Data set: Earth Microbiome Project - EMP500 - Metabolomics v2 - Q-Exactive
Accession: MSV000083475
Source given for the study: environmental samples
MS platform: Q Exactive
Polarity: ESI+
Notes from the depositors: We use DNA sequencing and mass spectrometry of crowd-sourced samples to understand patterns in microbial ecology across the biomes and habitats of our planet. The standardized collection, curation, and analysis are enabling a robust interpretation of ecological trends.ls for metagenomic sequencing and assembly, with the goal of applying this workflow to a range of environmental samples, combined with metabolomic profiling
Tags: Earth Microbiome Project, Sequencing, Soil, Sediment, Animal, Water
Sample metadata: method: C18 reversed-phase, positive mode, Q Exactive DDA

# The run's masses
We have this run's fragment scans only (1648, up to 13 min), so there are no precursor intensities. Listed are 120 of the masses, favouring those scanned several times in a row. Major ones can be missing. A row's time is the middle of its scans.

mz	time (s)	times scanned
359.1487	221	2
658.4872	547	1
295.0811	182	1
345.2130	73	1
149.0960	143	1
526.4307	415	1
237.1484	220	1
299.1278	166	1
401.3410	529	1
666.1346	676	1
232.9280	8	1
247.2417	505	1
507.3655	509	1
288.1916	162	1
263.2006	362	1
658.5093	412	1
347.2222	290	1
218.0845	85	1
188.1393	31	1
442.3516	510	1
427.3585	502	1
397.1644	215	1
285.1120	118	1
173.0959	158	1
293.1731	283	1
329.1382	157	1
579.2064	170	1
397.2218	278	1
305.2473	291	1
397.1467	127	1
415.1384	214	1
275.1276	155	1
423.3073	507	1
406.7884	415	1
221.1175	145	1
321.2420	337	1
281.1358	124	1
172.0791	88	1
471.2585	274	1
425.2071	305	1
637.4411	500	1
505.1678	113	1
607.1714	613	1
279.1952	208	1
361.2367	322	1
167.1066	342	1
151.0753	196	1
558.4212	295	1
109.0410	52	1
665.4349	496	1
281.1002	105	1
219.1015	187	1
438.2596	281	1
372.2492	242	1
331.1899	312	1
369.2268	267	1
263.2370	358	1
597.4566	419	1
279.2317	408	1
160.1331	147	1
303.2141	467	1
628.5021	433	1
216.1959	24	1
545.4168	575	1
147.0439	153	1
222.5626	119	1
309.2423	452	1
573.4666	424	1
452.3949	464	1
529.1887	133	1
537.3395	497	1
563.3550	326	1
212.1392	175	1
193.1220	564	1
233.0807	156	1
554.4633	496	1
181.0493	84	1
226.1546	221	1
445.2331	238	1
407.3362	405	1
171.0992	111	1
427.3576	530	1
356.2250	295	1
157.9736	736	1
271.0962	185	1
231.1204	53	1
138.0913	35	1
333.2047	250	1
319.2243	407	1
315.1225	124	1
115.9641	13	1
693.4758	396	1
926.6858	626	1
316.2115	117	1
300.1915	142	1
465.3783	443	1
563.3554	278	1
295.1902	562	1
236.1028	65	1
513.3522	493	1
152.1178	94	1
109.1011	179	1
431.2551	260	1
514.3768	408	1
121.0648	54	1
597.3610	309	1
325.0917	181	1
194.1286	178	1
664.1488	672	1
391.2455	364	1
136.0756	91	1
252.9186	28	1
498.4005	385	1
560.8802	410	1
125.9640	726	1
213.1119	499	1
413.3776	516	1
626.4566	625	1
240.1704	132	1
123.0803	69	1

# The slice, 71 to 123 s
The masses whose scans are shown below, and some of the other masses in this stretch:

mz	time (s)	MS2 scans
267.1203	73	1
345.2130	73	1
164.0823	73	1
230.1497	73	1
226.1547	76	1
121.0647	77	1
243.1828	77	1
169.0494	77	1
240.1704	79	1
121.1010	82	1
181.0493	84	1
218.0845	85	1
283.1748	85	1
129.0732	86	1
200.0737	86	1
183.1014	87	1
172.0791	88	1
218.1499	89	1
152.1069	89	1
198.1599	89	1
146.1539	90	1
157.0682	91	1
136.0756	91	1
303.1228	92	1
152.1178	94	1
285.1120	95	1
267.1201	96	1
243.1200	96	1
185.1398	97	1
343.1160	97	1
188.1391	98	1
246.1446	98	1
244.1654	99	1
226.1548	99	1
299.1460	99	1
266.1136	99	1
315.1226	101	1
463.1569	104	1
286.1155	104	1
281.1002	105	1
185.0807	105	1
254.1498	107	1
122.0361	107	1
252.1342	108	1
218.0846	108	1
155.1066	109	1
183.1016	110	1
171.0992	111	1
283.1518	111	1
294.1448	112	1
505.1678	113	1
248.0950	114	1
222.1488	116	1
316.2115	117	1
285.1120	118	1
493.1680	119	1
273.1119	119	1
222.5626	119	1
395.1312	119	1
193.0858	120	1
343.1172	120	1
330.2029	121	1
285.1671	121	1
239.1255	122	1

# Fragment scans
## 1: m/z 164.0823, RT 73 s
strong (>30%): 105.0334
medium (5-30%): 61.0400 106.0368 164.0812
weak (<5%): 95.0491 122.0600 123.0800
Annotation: C8H10N3O+; most likely C8H9N3O as [M+H]+. No structure assigned. Estimated probability 0.97. Class: Benzene and substituted derivatives.
Peak assignments: 164.0812: C8H10N3O+ precursor; 122.0600: C7H8NO+ (loss of CH2N2); 105.0334: C7H5O+ (loss of CH5N3)
Structure candidates for C8H9N3O [M+H]+, most likely first: N-(diaminomethylidene)benzamide, NC(N)=NC(=O)c1ccccc1 0.48; other 0.52

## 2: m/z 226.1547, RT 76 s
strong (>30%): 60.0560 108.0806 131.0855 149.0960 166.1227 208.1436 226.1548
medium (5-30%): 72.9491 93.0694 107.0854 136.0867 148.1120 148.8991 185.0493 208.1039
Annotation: C11H20N3O2+; most likely C11H19N3O2 as [M+H]+. No structure assigned. Estimated probability 0.74.
Peak assignments: 226.1548: C11H20N3O2+ precursor; 208.1436: C11H18N3O+ (loss of H2O); 166.1227: C10H16NO+ (loss of CH4N2O); 149.0960: C10H13O+ (loss of CH7N3O); 148.1120: C10H14N+ (loss of CH6N2O2); 136.0867: C7H10N3+ (loss of C4H10O2); 131.0855: C10H11+; 108.0806: C7H10N+ (loss of C4H10N2O2); 107.0854: C8H11+ (loss of C3H9N3O2); 93.0694: C7H9+ (loss of C4H11N3O2)

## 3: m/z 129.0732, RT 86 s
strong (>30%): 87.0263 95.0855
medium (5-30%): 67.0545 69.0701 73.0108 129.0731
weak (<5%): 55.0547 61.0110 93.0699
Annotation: Ion formula C7H13S+; adduct and structure open. Estimated probability 1.00.
Peak assignments: 129.0731: C7H13S+ precursor; 95.0855: C7H11+ (loss of H2S); 87.0263: C4H7S+ (loss of C3H6); 73.0108: C3H5S+ (loss of C4H8); 69.0701: C5H9+ (loss of C2H4S); 67.0545: C5H7+ (loss of C2H6S); 55.0547: C4H7+ (loss of C3H6S)

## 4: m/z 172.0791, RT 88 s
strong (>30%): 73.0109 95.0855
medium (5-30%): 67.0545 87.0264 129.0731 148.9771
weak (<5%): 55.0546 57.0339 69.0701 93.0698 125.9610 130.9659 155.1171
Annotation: Ion formula C8H14NOS+; adduct and structure open. Estimated probability 0.98.
Peak assignments: 129.0731: C7H13S+ (loss of HNCO); 95.0855: C7H11+ (loss of CH3NOS); 93.0698: C7H9+ (loss of CH5NOS); 87.0264: C4H7S+ (loss of C4H7NO); 73.0109: C3H5S+ (loss of C5H9NO); 67.0545: C5H7+ (loss of C3H7NOS)

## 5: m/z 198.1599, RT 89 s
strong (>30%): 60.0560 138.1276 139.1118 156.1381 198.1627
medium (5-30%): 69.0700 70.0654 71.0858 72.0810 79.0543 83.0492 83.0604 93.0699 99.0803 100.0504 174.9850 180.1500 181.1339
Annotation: Ion formula C10H20N3O+; adduct and structure open. Estimated probability 0.98.
Peak assignments: 181.1339: C10H17N2O+ (loss of NH3); 180.1500: C10H18N3+ (loss of H2O); 156.1381: C9H18NO+ (loss of CH2N2); 139.1118: C9H15O+ (loss of CH5N3); 138.1276: C9H16N+ (loss of CH4N2O); 100.0504: C3H6N3O+ (loss of C7H14); 99.0803: C6H11O+ (loss of C4H9N3); 93.0699: C7H9+ (loss of C3H11N3O); 83.0604: C4H7N2+ (loss of C6H13NO); 83.0492: C5H7O+ (loss of C5H13N3); 79.0543: C6H7+ (loss of C4H13N3O); 72.0810: C4H10N+ (loss of C6H10N2O); 71.0858: C5H11+ (loss of C5H9N3O); 70.0654: C4H8N+ (loss of C6H12N2O); 69.0700: C5H9+ (loss of C5H11N3O)

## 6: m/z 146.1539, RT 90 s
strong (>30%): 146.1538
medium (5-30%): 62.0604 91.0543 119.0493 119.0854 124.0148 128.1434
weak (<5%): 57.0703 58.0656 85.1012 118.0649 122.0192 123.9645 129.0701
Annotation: C8H20NO+; most likely C8H19NO as [M+H]+. No structure assigned.

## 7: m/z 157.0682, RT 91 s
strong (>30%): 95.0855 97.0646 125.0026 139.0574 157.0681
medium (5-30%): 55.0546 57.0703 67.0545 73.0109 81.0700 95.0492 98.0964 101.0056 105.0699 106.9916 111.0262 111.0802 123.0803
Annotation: Ion formula C8H13OS+; adduct and structure open. Estimated probability 0.96.
Peak assignments: 157.0681: C8H13OS+ precursor; 139.0574: C8H11S+ (loss of H2O); 123.0803: C8H11O+ (loss of H2S); 111.0802: C7H11O+ (loss of CH2S); 111.0262: C6H7S+ (loss of C2H6O); 105.0699: C8H9+; 101.0056: C4H5OS+ (loss of C4H8); 97.0646: C6H9O+ (loss of C2H4S); 95.0855: C7H11+ (loss of CH2OS); 95.0492: C6H7O+ (loss of C2H6S); 81.0700: C6H9+ (loss of C2H4OS); 73.0109: C3H5S+ (loss of C5H8O); 67.0545: C5H7+ (loss of C3H6OS); 57.0703: C4H9+ (loss of C4H4OS); 55.0546: C4H7+ (loss of C4H6OS)

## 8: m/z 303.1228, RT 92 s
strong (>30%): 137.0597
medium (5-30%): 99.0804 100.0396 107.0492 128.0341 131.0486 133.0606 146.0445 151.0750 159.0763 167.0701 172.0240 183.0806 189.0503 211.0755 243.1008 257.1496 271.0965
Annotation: Ion formula probably C17H19O5+. Another ion of the same compound would help confirm this. Estimated probability 0.85.
Peak assignments: 271.0965: C16H15O4+ (loss of CH4O); 243.1008: C15H15O3+ (loss of C2H4O2); 211.0755: C14H11O2+ (loss of C3H8O3); 183.0806: C13H11O+ (loss of C4H8O4); 167.0701: C9H11O3+ (loss of C8H8O2); 151.0750: C9H11O2+ (loss of C8H8O3); 137.0597: C8H9O2+ (loss of C9H10O3); 131.0486: C9H7O+ (loss of C8H12O4); 107.0492: C7H7O+ (loss of C10H12O4); 99.0804: C6H11O+

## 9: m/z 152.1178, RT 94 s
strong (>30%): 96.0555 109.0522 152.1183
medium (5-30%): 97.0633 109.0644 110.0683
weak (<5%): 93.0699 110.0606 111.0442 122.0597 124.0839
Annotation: Ion formula probably C8H14N3+. Another ion of the same compound would help confirm this. Estimated probability 0.76.
Peak assignments: 152.1183: C8H14N3+ precursor; 96.0555: C4H6N3+ (loss of C4H8)

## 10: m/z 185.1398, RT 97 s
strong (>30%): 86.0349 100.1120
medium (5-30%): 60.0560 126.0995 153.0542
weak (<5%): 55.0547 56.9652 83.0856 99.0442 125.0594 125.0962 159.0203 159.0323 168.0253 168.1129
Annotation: C8H17N4O+; most likely C8H16N4O as [M+H]+. No structure assigned. Estimated probability 0.93.
Peak assignments: 168.1129: C8H14N3O+ (loss of NH3); 100.1120: C6H14N+ (loss of C2H3N3O)

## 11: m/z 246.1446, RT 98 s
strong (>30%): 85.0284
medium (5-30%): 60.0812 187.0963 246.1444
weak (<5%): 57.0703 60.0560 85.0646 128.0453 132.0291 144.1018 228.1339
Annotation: Ion formula probably C10H20N3O4+. Estimated probability 0.52.
Peak assignments: 246.1444: C10H20N3O4+ precursor; 187.0963: C9H15O4+ (loss of CH5N3); 85.0284: C4H5O2+ (loss of C6H15N3O2); 60.0812: C3H10N+ (loss of C7H10N2O4)

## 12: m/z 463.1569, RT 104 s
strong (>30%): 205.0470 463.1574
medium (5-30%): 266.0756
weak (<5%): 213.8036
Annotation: Ion formula C21H28NaO10+; adduct and structure open. Estimated probability 0.92.
Peak assignments: 463.1574: C21H28NaO10+ precursor; 266.0756: C11H15NaO6+•; 205.0470: C9H10NaO4+

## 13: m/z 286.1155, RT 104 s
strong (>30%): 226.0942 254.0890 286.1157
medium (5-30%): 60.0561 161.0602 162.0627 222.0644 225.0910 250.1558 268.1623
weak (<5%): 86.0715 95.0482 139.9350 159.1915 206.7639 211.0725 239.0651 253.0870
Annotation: Losses from the precursor: CH4O to 254.0890, C2H4O2 to 226.0942. No confident formula. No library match.

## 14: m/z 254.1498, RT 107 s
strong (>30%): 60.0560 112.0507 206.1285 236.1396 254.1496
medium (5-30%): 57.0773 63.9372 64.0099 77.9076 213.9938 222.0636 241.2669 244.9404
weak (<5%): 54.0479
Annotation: Ion formula probably C12H20N3O3+. Estimated probability 0.74.
Peak assignments: 254.1496: C12H20N3O3+ precursor; 236.1396: C12H18N3O2+ (loss of H2O); 206.1285: C11H16N3O+ (loss of CH4O2); 112.0507: C4H6N3O+ (loss of C8H14O2)

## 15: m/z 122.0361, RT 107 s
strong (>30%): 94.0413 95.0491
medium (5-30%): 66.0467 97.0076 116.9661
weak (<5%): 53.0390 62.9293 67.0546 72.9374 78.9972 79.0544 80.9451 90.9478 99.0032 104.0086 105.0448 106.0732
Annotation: Losses from the precursor: CO to 94.0413. No confident formula. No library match.

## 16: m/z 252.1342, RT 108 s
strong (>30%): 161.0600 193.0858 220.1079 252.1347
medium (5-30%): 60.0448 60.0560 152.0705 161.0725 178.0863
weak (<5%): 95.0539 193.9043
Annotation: C12H18N3O3+; most likely C12H17N3O3 as [M+H]+. No structure assigned. Estimated probability 0.92.
Peak assignments: 252.1347: C12H18N3O3+ precursor; 220.1079: C11H14N3O2+ (loss of CH4O); 193.0858: C11H13O3+ (loss of CH5N3); 178.0863: C10H12NO2+ (loss of C2H6N2O); 161.0600: C10H9O2+ (loss of C2H9N3O); 152.0705: C8H10NO2+ (loss of C4H8N2O); 60.0448: C2H6NO+ (loss of C10H12N2O2)

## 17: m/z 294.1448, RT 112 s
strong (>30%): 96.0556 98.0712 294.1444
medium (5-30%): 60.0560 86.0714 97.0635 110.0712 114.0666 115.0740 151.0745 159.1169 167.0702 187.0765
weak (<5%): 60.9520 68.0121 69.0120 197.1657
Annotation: Ion formula probably C14H20N3O4+. Estimated probability 0.58.
Peak assignments: 294.1444: C14H20N3O4+ precursor; 167.0702: C9H11O3+ (loss of C5H9N3O); 159.1169: C12H15+ (loss of C2H5N3O4); 151.0745: C9H11O2+ (loss of C5H9N3O2); 114.0666: C4H8N3O+ (loss of C10H12O3); 110.0712: C5H8N3+ (loss of C9H12O4); 98.0712: C4H8N3+ (loss of C10H12O4); 96.0556: C4H6N3+ (loss of C10H14O4); 86.0714: C3H8N3+; 68.0121: C3H2NO+

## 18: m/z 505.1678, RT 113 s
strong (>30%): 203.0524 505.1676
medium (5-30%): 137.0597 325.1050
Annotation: Neutral formula C23H30O11 ([M+Na]+); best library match Hovetrichoside A, SMILES COc1cc(C(CO)C(OC2OC(CO)C(O)C(O)C2O)c2ccc(O)c(OC)c2)ccc1O. Regioisomers cannot be ruled out by MS2.
Peak assignments: 505.1676: C23H30NaO11+ precursor; 325.1050: C17H18NaO5+ (loss of C6H12O6); 203.0524: C6H12NaO6+; 137.0597: C8H9O2+

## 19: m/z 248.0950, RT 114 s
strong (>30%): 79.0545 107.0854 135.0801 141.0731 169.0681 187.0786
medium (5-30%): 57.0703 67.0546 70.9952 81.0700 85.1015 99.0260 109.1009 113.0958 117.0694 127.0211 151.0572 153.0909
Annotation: Ion formula C10H18NO4S+; adduct and structure open. Estimated probability 0.98.
Peak assignments: 187.0786: C9H15O2S+ (loss of CH3NO2); 169.0681: C9H13OS+ (loss of CH5NO3); 153.0909: C9H13O2+ (loss of CH5NO2S); 151.0572: C9H11S+; 141.0731: C8H13S+ (loss of C2H5NO4); 135.0801: C9H11O+; 127.0211: C6H7OS+ (loss of C4H11NO3); 117.0694: C9H9+; 113.0958: C7H13O+ (loss of C3H5NO3S); 109.1009: C8H13+ (loss of C2H5NO4S); 107.0854: C8H11+ (loss of C2H7NO4S); 99.0260: C5H7S+ (loss of C5H11NO4); 85.1015: C6H13+ (loss of C4H5NO4S); 81.0700: C6H9+ (loss of C4H9NO4S); 79.0545: C6H7+ (loss of C4H11NO4S); 70.9952: C3H3S+ (loss of C7H15NO4); 67.0546: C5H7+ (loss of C5H11NO4S); 57.0703: C4H9+ (loss of C6H9NO4S)

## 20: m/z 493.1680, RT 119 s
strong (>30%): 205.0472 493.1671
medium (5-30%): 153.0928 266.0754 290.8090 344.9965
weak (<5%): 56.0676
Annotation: Ion formula probably C22H30NaO11+. Estimated probability 0.58.
Peak assignments: 493.1671: C22H30NaO11+ precursor; 266.0754: C11H15NaO6+•; 205.0472: C9H10NaO4+

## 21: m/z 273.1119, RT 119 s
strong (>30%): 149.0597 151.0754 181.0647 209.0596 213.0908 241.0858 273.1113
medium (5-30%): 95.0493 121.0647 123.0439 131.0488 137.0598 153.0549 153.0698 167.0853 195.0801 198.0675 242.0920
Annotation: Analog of Rhapontigenin (COc1ccc(C=Cc2cc(O)cc(O)c2)cc1O); mass difference +14.0157, +CH2. So [M+H]+ of C16H16O4. Most simply one more CH2 (methylated form or homolog), position undetermined. The link is tentative.
Peak assignments: 273.1113: C16H17O4+ precursor; 241.0858: C15H13O3+ (loss of CH4O); 213.0908: C14H13O2+ (loss of C2H4O2); 209.0596: C14H9O2+; 195.0801: C14H11O+ (loss of C2H6O3); 181.0647: C13H9O+ (loss of C3H8O3); 167.0853: C13H11+ (loss of C3H6O4); 153.0698: C12H9+ (loss of C4H8O4); 151.0754: C9H11O2+ (loss of C7H6O2); 149.0597: C9H9O2+ (loss of C7H8O2); 137.0598: C8H9O2+ (loss of C8H8O2); 131.0488: C9H7O+ (loss of C7H10O3); 123.0439: C7H7O2+ (loss of C9H10O2); 121.0647: C8H9O+ (loss of C8H8O3); 95.0493: C6H7O+ (loss of C10H10O3)

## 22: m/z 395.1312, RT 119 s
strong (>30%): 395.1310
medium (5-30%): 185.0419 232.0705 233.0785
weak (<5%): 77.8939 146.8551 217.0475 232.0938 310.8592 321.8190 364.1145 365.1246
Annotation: Syringin, C17H24O9, [M+Na]+, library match (level 2). SMILES COc1cc(C=CCO)cc(OC)c1OC1OC(CO)C(O)C(O)C1O Stereochemistry is not determined.
Peak assignments: 395.1310: C17H24NaO9+ precursor; 233.0785: C11H14NaO4+ (loss of C6H10O5); 232.0705: C11H13NaO4+•; 217.0475: C10H10NaO4+ (loss of C7H14O5); 185.0419: C6H10NaO5+

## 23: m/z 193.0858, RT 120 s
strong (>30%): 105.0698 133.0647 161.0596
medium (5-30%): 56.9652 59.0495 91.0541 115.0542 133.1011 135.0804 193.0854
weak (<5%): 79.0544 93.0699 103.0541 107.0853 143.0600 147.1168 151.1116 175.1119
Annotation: Ion formula C11H13O3+; adduct and structure open. Estimated probability 1.00.
Peak assignments: 193.0854: C11H13O3+ precursor; 161.0596: C10H9O2+ (loss of CH4O); 135.0804: C9H11O+ (loss of C2H2O2); 133.0647: C9H9O+ (loss of C2H4O2); 115.0542: C9H7+ (loss of C2H6O3); 105.0698: C8H9+ (loss of C3H4O3); 93.0699: C7H9+ (loss of C4H4O3); 91.0541: C7H7+ (loss of C4H6O3); 59.0495: C3H7O+ (loss of C8H6O2)

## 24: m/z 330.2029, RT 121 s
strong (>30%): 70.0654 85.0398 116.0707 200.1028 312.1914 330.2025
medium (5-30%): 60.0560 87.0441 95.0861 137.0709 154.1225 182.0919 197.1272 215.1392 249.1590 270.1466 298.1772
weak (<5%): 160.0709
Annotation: Ion formula C15H28N3O5+; adduct and structure open. Estimated probability 0.98. Class: Carboxylic acids and derivatives.
Peak assignments: 330.2025: C15H28N3O5+ precursor; 312.1914: C15H26N3O4+ (loss of H2O); 249.1590: C14H21N2O2+; 215.1392: C10H19N2O3+ (loss of C5H9NO2); 200.1028: C8H14N3O3+ (loss of C7H14O2); 182.0919: C8H12N3O2+ (loss of C7H16O3); 160.0709: C5H10N3O3+ (loss of C10H18O2); 154.1225: C9H16NO+ (loss of C6H12N2O4); 137.0709: C7H9N2O+ (loss of C8H19NO4); 116.0707: C5H10NO2+; 95.0861: C7H11+; 87.0441: C4H7O2+; 85.0398: C3H5N2O+; 70.0654: C4H8N+

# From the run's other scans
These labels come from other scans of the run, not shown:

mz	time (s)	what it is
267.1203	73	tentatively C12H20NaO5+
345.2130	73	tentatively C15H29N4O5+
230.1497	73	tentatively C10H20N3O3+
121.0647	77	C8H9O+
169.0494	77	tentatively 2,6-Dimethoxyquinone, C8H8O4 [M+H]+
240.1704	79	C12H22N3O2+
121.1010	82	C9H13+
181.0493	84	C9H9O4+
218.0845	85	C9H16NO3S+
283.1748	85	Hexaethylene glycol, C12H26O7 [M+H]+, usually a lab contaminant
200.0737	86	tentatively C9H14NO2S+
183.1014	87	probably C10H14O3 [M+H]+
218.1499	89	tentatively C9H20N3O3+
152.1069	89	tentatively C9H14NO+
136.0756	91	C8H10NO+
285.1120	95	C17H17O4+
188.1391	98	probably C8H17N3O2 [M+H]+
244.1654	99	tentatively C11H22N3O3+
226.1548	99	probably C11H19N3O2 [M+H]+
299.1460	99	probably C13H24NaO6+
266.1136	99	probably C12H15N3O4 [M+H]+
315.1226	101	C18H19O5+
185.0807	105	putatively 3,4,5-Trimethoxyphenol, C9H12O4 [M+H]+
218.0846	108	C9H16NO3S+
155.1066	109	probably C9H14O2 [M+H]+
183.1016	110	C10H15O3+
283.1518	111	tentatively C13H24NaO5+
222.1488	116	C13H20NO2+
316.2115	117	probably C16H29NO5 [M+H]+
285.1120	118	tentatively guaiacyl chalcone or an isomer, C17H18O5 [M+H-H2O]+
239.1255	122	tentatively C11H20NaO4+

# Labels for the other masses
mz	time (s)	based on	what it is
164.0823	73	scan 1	probably C8H9N3O [M+H]+
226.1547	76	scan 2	probably C11H19N3O2 [M+H]+
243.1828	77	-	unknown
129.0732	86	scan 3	C7H13S+
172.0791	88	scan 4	C8H14NOS+
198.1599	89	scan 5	C10H20N3O+
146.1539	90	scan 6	probably C8H19NO [M+H]+
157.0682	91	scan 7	C8H13OS+
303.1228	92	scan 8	tentatively C17H19O5+
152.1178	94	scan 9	tentatively C8H14N3+
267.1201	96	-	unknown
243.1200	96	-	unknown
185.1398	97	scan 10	probably C8H16N4O [M+H]+
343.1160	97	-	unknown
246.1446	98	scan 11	tentatively C10H20N3O4+
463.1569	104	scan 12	C21H28NaO10+
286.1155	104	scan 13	unknown
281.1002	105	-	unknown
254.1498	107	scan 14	tentatively C12H20N3O3+
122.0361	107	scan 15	unknown
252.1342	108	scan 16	probably C12H17N3O3 [M+H]+
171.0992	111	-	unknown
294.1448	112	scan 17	tentatively C14H20N3O4+
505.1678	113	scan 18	putatively Hovetrichoside A or an isomer, C23H30O11 [M+Na]+
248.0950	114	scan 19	C10H18NO4S+
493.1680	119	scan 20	tentatively C22H30NaO11+
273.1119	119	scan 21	probably C16H16O4 [M+H]+
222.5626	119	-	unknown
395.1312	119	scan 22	putatively Syringin or an isomer, C17H24O9 [M+Na]+
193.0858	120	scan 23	C11H13O3+
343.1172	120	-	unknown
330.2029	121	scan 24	C15H28N3O5+
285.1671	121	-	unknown